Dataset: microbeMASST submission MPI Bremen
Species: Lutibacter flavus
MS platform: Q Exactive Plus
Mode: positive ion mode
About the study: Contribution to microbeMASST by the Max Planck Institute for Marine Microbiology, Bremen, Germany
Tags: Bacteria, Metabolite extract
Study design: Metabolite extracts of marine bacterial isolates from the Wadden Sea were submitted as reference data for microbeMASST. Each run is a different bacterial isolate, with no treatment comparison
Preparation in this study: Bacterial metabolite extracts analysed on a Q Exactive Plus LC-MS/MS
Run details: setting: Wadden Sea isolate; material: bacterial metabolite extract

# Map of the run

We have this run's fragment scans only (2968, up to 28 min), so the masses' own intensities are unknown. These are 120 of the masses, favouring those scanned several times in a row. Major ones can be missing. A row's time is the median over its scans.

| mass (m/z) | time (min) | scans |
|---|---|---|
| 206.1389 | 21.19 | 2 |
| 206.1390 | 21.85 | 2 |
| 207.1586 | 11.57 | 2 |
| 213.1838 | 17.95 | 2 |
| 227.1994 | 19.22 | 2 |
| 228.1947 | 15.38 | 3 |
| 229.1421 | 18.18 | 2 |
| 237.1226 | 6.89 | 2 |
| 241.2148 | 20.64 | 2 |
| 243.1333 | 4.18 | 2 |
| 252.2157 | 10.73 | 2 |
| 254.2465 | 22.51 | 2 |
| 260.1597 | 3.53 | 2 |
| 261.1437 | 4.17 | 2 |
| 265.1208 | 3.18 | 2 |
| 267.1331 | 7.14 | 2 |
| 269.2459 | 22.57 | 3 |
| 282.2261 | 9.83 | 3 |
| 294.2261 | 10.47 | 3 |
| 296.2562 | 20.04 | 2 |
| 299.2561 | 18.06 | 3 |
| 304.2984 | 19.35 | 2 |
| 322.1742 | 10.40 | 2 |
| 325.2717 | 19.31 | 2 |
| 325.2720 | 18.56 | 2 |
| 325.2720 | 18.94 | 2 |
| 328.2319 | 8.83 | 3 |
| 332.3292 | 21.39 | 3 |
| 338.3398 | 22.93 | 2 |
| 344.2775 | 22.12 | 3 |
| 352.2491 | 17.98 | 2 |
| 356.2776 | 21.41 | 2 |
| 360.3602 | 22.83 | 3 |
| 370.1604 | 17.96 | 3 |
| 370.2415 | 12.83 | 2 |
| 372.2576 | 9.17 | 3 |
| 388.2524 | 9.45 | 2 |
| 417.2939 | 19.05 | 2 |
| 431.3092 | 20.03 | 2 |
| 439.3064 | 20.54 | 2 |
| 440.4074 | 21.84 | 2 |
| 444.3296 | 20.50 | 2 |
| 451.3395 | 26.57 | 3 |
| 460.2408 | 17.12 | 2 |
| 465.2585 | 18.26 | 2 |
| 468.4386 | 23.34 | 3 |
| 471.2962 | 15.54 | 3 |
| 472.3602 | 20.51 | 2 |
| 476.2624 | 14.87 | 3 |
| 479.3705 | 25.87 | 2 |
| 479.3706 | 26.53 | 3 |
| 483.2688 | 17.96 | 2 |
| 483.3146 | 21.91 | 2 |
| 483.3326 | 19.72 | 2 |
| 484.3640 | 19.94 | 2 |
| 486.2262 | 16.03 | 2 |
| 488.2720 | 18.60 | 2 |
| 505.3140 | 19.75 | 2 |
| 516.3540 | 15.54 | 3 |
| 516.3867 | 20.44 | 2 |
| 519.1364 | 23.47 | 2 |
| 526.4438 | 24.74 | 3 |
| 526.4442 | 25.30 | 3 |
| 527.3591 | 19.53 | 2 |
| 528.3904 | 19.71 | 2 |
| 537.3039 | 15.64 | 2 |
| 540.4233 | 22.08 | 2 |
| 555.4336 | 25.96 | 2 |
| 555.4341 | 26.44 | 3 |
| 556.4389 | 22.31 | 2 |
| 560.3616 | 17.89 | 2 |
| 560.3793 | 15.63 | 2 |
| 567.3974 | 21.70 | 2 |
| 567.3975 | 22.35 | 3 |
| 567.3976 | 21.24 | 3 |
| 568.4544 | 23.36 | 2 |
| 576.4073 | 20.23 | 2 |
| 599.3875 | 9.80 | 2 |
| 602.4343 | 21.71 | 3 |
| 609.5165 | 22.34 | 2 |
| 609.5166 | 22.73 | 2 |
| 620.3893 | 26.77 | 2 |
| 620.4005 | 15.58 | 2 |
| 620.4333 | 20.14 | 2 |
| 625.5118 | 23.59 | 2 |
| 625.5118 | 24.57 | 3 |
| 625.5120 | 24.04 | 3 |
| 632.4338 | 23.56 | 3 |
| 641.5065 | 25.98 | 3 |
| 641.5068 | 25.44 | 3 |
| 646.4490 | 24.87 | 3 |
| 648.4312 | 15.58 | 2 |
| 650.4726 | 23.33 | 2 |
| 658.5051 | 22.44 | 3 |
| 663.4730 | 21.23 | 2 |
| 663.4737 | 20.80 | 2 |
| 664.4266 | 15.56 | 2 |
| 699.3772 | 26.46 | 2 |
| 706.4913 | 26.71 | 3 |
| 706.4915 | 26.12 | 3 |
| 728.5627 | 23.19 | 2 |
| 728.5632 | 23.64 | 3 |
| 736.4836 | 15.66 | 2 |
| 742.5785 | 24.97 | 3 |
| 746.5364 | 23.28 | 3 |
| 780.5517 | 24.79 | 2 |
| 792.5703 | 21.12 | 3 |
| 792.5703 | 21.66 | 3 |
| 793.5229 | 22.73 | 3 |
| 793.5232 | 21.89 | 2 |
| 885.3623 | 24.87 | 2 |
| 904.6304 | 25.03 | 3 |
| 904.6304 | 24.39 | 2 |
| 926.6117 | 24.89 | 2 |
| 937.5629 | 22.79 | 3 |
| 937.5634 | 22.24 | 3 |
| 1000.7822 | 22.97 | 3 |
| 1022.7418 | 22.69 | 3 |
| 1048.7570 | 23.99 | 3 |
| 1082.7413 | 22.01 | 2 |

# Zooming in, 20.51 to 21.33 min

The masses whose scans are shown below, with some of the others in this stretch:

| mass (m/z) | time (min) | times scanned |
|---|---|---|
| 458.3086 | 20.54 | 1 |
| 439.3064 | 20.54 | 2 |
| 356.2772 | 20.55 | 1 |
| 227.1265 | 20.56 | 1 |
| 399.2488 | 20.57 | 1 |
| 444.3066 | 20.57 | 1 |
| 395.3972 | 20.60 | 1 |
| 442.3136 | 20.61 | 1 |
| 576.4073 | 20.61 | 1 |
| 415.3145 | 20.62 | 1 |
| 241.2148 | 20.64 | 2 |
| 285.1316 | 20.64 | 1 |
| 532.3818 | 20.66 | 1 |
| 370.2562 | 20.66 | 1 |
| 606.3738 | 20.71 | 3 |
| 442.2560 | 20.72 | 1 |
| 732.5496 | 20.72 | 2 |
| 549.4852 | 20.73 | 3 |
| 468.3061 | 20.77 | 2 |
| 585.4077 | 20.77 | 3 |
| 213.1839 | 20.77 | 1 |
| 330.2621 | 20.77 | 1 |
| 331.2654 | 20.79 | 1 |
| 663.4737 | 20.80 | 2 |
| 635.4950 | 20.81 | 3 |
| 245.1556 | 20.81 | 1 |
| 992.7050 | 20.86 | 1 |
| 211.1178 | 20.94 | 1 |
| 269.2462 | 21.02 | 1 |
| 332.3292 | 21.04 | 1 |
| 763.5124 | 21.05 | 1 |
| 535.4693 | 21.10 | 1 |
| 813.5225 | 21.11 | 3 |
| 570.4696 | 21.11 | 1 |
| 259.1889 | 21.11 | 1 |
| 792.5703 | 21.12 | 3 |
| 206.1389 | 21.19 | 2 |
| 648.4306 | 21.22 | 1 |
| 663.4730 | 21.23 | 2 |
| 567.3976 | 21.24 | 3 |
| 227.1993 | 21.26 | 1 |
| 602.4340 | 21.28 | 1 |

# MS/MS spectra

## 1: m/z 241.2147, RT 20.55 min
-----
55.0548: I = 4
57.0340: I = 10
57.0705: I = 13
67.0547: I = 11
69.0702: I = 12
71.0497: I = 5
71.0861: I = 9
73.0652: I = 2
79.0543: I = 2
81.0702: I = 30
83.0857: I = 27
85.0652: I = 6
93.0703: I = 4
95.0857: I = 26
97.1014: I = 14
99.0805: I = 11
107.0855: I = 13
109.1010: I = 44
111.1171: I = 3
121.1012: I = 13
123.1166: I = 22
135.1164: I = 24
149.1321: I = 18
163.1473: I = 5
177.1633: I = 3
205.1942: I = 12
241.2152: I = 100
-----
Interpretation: Composition C15H29O2+; not identified further. Estimated probability 0.99.
Fragment ions: 55.0548 = C4H7+ | 57.0340 = C3H5O+ | 57.0705 = C4H9+ | 67.0547 = C5H7+ | 69.0702 = C5H9+ | 71.0497 = C4H7O+ | 71.0861 = C5H11+ | 73.0652 = C4H9O+ | 79.0543 = C6H7+ | 81.0702 = C6H9+ | 83.0857 = C6H11+ | 85.0652 = C5H9O+ | 93.0703 = C7H9+ | 95.0857 = C7H11+ | 97.1014 = C7H13+ | 99.0805 = C6H11O+ | 107.0855 = C8H11+ | 109.1010 = C8H13+ | 111.1171 = C8H15+ | 121.1012 = C9H13+ | 123.1166 = C9H15+ | 163.1473 = C12H19+ | 177.1633 = C13H21+ | 205.1942 = C15H25+ loss of 2 H2O | 241.2152 = precursor

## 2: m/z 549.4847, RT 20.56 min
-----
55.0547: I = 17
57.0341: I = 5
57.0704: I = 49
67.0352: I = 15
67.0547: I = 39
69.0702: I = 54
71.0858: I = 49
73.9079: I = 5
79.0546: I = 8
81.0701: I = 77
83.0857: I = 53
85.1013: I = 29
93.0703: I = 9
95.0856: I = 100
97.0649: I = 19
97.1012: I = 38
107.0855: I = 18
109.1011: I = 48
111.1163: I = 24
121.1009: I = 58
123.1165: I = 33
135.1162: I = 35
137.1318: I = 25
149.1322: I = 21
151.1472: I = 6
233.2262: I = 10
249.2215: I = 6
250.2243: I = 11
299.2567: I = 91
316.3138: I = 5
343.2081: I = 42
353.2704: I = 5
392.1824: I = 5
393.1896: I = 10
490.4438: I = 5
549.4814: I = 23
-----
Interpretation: Composition C35H65O4+; not identified further. Estimated probability 1.00. Likely class: Glycerolipids.
Fragment ions: 55.0547 = C4H7+ | 57.0341 = C3H5O+ | 57.0704 = C4H9+ | 67.0547 = C5H7+ | 69.0702 = C5H9+ | 71.0858 = C5H11+ | 79.0546 = C6H7+ | 81.0701 = C6H9+ | 83.0857 = C6H11+ | 85.1013 = C6H13+ | 93.0703 = C7H9+ | 95.0856 = C7H11+ | 97.0649 = C6H9O+ | 97.1012 = C7H13+ | 107.0855 = C8H11+ | 109.1011 = C8H13+ | 111.1163 = C8H15+ | 121.1009 = C9H13+ | 123.1165 = C9H15+ | 135.1162 = C10H15+ | 137.1318 = C10H17+ | 149.1322 = C11H17+ | 151.1472 = C11H19+ | 233.2262 = C17H29+ | 249.2215 = C17H29O+ | 299.2567 = C18H35O3+ | 549.4814 = precursor

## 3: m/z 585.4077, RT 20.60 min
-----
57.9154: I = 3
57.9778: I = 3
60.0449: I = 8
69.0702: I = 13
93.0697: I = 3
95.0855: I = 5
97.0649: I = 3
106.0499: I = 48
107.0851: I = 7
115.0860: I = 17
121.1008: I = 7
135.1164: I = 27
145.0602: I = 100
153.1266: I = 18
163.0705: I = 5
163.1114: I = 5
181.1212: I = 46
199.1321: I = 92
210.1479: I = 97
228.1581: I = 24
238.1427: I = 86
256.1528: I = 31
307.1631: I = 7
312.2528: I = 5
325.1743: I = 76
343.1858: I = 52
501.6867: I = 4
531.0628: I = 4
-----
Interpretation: Likely formula C31H56N2O8 ([M+H]+, ion C31H57N2O8+). Estimated probability 0.93. Likely class: Carboxylic acids and derivatives.
Fragment ions: 60.0449 = C2H6NO+ | 69.0702 = C5H9+ | 95.0855 = C7H11+ | 106.0499 = C3H8NO3+ | 107.0851 = C8H11+ | 115.0860 = C5H11N2O+ | 121.1008 = C9H13+ | 135.1164 = C10H15+ | 145.0602 = C5H9N2O3+ | 153.1266 = C10H17O+ | 163.0705 = C5H11N2O4+ | 163.1114 = C11H15O+ | 181.1212 = C11H17O2+ | 199.1321 = C11H19O3+ | 210.1479 = C12H20NO2+ | 228.1581 = C12H22NO3+ | 238.1427 = C13H20NO3+ | 312.2528 = C18H34NO3+ | 325.1743 = C16H25N2O5+ | 343.1858 = C16H27N2O6+

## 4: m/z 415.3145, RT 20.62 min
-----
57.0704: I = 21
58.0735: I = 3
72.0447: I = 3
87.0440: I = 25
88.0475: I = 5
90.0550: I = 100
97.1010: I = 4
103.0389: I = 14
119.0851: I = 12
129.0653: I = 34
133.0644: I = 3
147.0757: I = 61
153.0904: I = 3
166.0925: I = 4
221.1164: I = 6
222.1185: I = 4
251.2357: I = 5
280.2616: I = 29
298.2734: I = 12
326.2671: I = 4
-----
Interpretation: Likely formula C22H42N2O5 ([M+H]+, ion C22H43N2O5+). Estimated probability 0.93. Likely class: Carboxylic acids and derivatives.
Fragment ions: 57.0704 = C4H9+ | 87.0440 = C4H7O2+ | 90.0550 = C3H8NO2+ | 103.0389 = C4H7O3+ | 119.0851 = C9H11+ | 129.0653 = C5H9N2O2+ | 147.0757 = C5H11N2O3+ | 221.1164 = C13H17O3+ | 251.2357 = C17H31O+ | 298.2734 = C18H36NO2+ | 326.2671 = C19H36NO3+ loss of C3H7NO2

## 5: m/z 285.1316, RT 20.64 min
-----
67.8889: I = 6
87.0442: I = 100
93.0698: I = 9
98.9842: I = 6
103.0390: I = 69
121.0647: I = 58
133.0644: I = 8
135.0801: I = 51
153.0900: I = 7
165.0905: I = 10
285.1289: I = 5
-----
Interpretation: Likely formula C14H20O6 ([M+H]+, ion C14H21O6+). Estimated probability 0.87.
Fragment ions: 87.0442 = C4H7O2+ | 93.0698 = C7H9+ | 103.0390 = C4H7O3+ | 121.0647 = C8H9O+ | 133.0644 = C9H9O+ | 135.0801 = C9H11O+ | 153.0900 = C9H13O2+ | 165.0905 = C10H13O2+

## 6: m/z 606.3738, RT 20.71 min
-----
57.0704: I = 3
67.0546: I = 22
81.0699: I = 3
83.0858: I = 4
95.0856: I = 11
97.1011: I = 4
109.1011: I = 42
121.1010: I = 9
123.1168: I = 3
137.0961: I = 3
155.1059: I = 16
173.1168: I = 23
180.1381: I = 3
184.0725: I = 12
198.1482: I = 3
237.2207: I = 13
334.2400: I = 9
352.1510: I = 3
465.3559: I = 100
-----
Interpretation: Composition C30H57NO9P+; not identified further. Estimated probability 0.97. Likely class: Glycerophospholipids.
Fragment ions: 67.0546 = C5H7+ | 83.0858 = C6H11+ | 95.0856 = C7H11+ | 109.1011 = C8H13+ | 121.1010 = C9H13+ | 155.1059 = C9H15O2+ | 173.1168 = C9H17O3+ | 184.0725 = C5H15NO4P+ | 237.2207 = C16H29O+ | 465.3559 = C28H49O5+

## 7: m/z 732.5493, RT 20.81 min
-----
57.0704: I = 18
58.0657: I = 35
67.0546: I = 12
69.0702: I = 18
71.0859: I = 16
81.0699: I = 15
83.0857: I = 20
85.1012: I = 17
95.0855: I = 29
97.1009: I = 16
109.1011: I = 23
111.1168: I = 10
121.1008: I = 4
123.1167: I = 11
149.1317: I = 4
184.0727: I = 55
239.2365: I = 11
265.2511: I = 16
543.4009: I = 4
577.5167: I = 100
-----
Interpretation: Fragments are those of a phosphatidylcholine. Mass fits PC 32:1, C40H78NO8P, as [M+H]+.
Fragment ions: 57.0704 = C4H9+ | 58.0657 = C3H8N+ | 67.0546 = C5H7+ | 69.0702 = C5H9+ | 71.0859 = C5H11+ | 81.0699 = C6H9+ | 83.0857 = C6H11+ | 85.1012 = C6H13+ | 95.0855 = C7H11+ | 97.1009 = C7H13+ | 109.1011 = C8H13+ | 111.1168 = C8H15+ | 121.1008 = C9H13+ | 123.1167 = C9H15+ | 184.0727 = C5H15NO4P+ | 239.2365 = C16H31O+ | 265.2511 = C18H33O+ | 577.5167 = C37H69O4+

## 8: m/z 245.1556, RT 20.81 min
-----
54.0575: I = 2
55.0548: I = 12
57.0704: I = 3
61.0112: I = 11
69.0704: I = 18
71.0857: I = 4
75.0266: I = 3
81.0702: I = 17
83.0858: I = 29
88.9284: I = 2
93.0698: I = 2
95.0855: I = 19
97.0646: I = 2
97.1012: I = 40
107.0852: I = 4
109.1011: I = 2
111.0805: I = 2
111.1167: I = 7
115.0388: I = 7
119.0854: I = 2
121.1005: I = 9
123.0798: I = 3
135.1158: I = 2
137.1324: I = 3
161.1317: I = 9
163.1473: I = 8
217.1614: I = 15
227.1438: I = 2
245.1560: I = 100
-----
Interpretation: Composition C13H25O2S+; not identified further. Estimated probability 0.98.
Fragment ions: 55.0548 = C4H7+ | 57.0704 = C4H9+ | 61.0112 = C2H5S+ | 69.0704 = C5H9+ | 71.0857 = C5H11+ | 75.0266 = C3H7S+ | 81.0702 = C6H9+ | 83.0858 = C6H11+ | 93.0698 = C7H9+ | 95.0855 = C7H11+ | 97.0646 = C6H9O+ | 97.1012 = C7H13+ | 107.0852 = C8H11+ | 109.1011 = C8H13+ | 111.0805 = C7H11O+ | 111.1167 = C8H15+ | 119.0854 = C9H11+ | 121.1005 = C9H13+ | 123.0798 = C8H11O+ | 135.1158 = C10H15+ | 137.1324 = C10H17+ | 161.1317 = C12H17+ | 163.1473 = C12H19+ | 217.1614 = C12H25OS+ loss of CO | 245.1560 = precursor

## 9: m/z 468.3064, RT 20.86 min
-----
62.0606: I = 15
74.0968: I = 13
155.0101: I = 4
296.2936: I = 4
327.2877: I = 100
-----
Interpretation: lysophosphatidylethanolamine; LPE 17:0; C22H46NO7P; [M+H]+. Branching and the place of the chain on the backbone are not determined.
Fragment ions: 62.0606 = C2H8NO+ | 74.0968 = C4H12N+ | 155.0101 = C3H8O5P+ | 296.2936 = C19H38NO+ | 327.2877 = C20H39O3+

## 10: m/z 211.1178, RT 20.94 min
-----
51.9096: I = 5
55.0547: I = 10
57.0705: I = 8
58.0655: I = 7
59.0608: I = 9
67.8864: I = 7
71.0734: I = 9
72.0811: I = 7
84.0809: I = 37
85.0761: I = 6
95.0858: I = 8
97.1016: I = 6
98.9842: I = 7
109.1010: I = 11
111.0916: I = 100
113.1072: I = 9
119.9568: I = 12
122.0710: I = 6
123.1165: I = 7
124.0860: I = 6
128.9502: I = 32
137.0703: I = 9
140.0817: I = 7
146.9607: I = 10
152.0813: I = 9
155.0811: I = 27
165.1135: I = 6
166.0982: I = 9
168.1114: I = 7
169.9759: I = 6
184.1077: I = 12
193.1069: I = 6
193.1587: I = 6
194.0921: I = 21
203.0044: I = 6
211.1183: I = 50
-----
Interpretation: Composition C9H15N4O2+; not identified further. Estimated probability 0.98.
Fragment ions: 55.0547 = C4H7+ | 57.0705 = C4H9+ | 58.0655 = C3H8N+ | 59.0608 = C2H7N2+ | 72.0811 = C4H10N+ | 84.0809 = C5H10N+ | 85.0761 = C4H9N2+ | 95.0858 = C7H11+ | 97.1016 = C7H13+ | 111.0916 = C6H11N2+ | 113.1072 = C6H13N2+ loss of C3H2N2O2 | 122.0710 = C6H8N3+ loss of C3H7NO2 | 124.0860 = C6H10N3+ loss of C3H5NO2 | 137.0703 = C7H9N2O+ loss of C2H6N2O | 140.0817 = C6H10N3O+ loss of C3H5NO | 152.0813 = C7H10N3O+ loss of C2H5NO | 155.0811 = C7H11N2O2+ loss of C2H4N2 | 165.1135 = C8H13N4+ loss of CH2O2 | 166.0982 = C8H12N3O+ loss of CH3NO | 184.1077 = C8H14N3O2+ loss of HCN | 194.0921 = C9H12N3O2+ loss of NH3 | 211.1183 = precursor

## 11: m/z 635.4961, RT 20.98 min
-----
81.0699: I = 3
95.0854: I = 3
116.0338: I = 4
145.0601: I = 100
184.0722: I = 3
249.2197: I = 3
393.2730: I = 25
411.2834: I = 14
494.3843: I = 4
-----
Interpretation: Best ion formula, uncertain: C37H67N2O6+. Estimated probability 0.68.
Fragment ions: 145.0601 = C5H9N2O3+ | 393.2730 = C22H37N2O4+ | 411.2834 = C22H39N2O5+ | 494.3843 = C29H52NO5+
Structure candidates for C37H68N2O7 [M+H-H2O]+, most likely first: CC(C)CCCCCCCC=CCCC(=O)OC(CCCCCCCCCCCC(C)C)CC(=O)NCC(=O)NC(CO)C(=O)O, p=0.25 | CCCCCCCC=CC(CCCCCCC(=O)NCC(=O)NC(CO)C(=O)O)OC(=O)CCCCCCCCCCCCCC, p=0.07 | something else, p=0.68

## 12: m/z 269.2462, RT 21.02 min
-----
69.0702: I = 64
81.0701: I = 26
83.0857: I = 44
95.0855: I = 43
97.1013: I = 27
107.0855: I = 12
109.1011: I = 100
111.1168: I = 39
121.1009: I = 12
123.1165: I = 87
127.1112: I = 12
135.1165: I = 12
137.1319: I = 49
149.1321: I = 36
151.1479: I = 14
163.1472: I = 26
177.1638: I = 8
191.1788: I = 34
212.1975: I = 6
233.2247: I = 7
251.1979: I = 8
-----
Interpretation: Likely formula C17H32O2 ([M+H]+, ion C17H33O2+). Estimated probability 0.85.
Fragment ions: 69.0702 = C5H9+ | 81.0701 = C6H9+ | 83.0857 = C6H11+ | 95.0855 = C7H11+ | 97.1013 = C7H13+ | 107.0855 = C8H11+ | 109.1011 = C8H13+ | 111.1168 = C8H15+ | 121.1009 = C9H13+ | 123.1165 = C9H15+ | 127.1112 = C8H15O+ | 135.1165 = C10H15+ | 137.1319 = C10H17+ | 151.1479 = C11H19+ | 191.1788 = C14H23+
Structure candidates for C17H32O2 [M+H]+, most likely first: CC(O)CC1C(C)(O)CCC2C(C)(C)CCCC21C, p=0.16 | something else, p=0.84

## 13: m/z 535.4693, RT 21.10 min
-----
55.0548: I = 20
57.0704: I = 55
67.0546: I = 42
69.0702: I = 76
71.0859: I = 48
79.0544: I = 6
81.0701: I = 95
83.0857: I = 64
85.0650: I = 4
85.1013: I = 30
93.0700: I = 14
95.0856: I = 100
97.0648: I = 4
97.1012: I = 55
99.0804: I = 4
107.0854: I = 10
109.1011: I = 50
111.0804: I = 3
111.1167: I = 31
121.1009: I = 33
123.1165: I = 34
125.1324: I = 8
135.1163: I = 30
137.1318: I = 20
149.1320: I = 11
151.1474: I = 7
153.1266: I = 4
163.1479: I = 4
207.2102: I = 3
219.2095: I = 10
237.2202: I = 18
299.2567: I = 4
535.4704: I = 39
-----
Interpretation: Composition C34H63O4+; not identified further. Estimated probability 1.00. Likely class: Glycerolipids.
Fragment ions: 55.0548 = C4H7+ | 57.0704 = C4H9+ | 67.0546 = C5H7+ | 69.0702 = C5H9+ | 71.0859 = C5H11+ | 79.0544 = C6H7+ | 81.0701 = C6H9+ | 83.0857 = C6H11+ | 85.1013 = C6H13+ | 93.0700 = C7H9+ | 95.0856 = C7H11+ | 97.1012 = C7H13+ | 107.0854 = C8H11+ | 109.1011 = C8H13+ | 111.1167 = C8H15+ | 121.1009 = C9H13+ | 123.1165 = C9H15+ | 125.1324 = C9H17+ | 135.1163 = C10H15+ | 137.1318 = C10H17+ | 149.1320 = C11H17+ | 151.1474 = C11H19+ | 163.1479 = C12H19+ | 219.2095 = C16H27+ | 237.2202 = C16H29O+ | 299.2567 = C18H35O3+ | 535.4704 = precursor

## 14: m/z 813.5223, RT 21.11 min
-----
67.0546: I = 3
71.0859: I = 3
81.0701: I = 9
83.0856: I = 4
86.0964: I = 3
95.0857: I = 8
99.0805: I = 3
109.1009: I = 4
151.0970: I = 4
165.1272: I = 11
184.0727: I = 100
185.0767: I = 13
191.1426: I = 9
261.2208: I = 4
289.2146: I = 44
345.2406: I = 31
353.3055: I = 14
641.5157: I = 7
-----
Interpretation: By mass alone: 165.1272 C11H17O+, 95.0857 C7H11+, 81.0701 C6H9+.

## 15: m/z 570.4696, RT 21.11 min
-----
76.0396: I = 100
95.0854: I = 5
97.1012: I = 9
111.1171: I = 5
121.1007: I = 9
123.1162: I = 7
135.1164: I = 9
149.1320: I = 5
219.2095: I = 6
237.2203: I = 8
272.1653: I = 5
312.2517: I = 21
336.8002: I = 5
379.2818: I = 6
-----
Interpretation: Best ion formula, uncertain: C33H64NO6+. Estimated probability 0.80. Likely class: Carboxylic acids and derivatives.
Fragment ions: 76.0396 = C2H6NO2+ | 95.0854 = C7H11+ | 97.1012 = C7H13+ | 111.1171 = C8H15+ | 121.1007 = C9H13+ | 123.1162 = C9H15+ | 135.1164 = C10H15+ | 149.1320 = C11H17+ | 219.2095 = C16H27+ | 237.2203 = C16H29O+ | 312.2517 = C18H34NO3+

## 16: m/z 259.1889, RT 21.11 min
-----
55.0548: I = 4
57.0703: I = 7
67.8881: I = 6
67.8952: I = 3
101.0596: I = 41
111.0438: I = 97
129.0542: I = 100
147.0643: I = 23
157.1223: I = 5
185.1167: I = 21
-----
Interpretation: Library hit: dibutyladipate; C14H26O4; [M+H]+; CCCCOC(=O)CCCCC(=O)OCCCC. (Lipids and lipid-like molecules > Fatty Acyls).
Fragment ions: 55.0548 = C4H7+ | 57.0703 = C4H9+ (*CCCC) | 101.0596 = C5H9O2+ (*C(=O)OCCCC) | 111.0438 = C6H7O2+ | 129.0542 = C6H9O3+ | 147.0643 = C6H11O4+ | 157.1223 = C9H17O2+ (*CCCCC(=O)OCCCC) | 185.1167 = C10H17O3+ (*C(=O)CCCCC(=O)OCCCC)

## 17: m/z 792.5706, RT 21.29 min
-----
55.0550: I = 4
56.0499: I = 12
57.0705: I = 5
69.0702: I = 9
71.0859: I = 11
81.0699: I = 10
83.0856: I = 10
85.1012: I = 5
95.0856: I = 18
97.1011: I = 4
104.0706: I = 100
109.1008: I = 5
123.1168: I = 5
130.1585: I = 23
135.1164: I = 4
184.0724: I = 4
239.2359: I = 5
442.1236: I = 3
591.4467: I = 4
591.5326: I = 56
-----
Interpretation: Best ion formula, uncertain: C42H83NO10P+. Estimated probability 0.51.
Fragment ions: 56.0499 = C3H6N+ | 57.0705 = C4H9+ | 69.0702 = C5H9+ | 71.0859 = C5H11+ | 81.0699 = C6H9+ | 83.0856 = C6H11+ | 85.1012 = C6H13+ | 95.0856 = C7H11+ | 97.1011 = C7H13+ | 104.0706 = C4H10NO2+ | 109.1008 = C8H13+ | 123.1168 = C9H15+ | 130.1585 = C8H20N+ | 184.0724 = C5H15NO4P+ | 239.2359 = C16H31O+ | 591.5326 = C38H71O4+

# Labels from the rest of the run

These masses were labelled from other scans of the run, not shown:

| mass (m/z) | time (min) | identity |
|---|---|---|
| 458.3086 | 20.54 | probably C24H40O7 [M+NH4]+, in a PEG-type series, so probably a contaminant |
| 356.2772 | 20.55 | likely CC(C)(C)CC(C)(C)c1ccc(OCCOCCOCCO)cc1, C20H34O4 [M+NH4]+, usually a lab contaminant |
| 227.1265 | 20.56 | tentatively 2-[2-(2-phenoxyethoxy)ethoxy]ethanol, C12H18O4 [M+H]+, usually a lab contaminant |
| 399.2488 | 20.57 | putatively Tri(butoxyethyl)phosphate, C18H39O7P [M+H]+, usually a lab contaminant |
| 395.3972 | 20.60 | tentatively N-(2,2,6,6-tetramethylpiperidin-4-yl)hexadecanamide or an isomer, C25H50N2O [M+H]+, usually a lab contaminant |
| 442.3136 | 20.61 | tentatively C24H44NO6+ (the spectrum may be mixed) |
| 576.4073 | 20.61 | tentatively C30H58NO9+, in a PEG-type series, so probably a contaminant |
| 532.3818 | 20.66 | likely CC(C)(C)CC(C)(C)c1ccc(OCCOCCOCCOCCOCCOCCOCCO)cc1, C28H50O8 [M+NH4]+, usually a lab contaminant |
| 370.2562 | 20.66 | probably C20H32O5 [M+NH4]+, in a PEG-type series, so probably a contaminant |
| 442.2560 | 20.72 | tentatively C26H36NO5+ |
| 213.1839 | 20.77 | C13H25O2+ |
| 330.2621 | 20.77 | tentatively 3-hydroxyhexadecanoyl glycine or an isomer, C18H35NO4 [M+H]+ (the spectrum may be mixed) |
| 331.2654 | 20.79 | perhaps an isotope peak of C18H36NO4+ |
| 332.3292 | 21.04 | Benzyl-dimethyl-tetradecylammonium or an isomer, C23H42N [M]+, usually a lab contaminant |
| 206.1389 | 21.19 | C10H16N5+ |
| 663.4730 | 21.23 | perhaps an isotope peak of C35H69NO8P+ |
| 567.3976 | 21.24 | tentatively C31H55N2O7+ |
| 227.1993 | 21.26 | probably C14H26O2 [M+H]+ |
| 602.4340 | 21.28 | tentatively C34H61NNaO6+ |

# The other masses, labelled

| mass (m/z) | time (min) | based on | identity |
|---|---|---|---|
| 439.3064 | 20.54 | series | likely a PEG-type polymer or detergent, one of a series with steps of C2H4O |
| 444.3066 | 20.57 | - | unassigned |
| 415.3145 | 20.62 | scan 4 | probably C22H42N2O5 [M+H]+ |
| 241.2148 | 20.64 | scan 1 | C15H29O2+ |
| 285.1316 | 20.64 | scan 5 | probably C14H20O6 [M+H]+ |
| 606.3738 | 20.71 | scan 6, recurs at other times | C30H57NO9P+ (perhaps background, or a peak's tail) |
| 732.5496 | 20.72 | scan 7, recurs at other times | PC 32:1, C40H78NO8P [M+H]+ (perhaps background, or a peak's tail) |
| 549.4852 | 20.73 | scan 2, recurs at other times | C35H65O4+ (perhaps background, or a peak's tail) |
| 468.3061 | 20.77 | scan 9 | LPE 17:0, C22H46NO7P [M+H]+ |
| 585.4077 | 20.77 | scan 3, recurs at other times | probably C31H56N2O8 [M+H]+ (perhaps background, or a peak's tail) |
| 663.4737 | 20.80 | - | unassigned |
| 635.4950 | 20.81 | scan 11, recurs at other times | tentatively C37H67N2O6+ (perhaps background, or a peak's tail) |
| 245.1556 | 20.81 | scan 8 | C13H25O2S+ |
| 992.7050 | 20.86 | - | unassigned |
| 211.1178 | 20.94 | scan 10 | C9H15N4O2+ |
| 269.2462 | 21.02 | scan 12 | probably C17H32O2 [M+H]+ |
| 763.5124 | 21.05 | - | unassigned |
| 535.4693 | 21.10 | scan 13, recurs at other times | C34H63O4+ (perhaps background, or a peak's tail) |
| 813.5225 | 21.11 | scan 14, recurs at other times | unassigned (perhaps background, or a peak's tail) |
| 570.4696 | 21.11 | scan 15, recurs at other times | tentatively C33H64NO6+ (perhaps background, or a peak's tail) |
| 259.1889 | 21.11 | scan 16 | putatively dibutyladipate, C14H26O4 [M+H]+, usually a lab contaminant |
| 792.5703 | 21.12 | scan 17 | tentatively C42H83NO10P+ |
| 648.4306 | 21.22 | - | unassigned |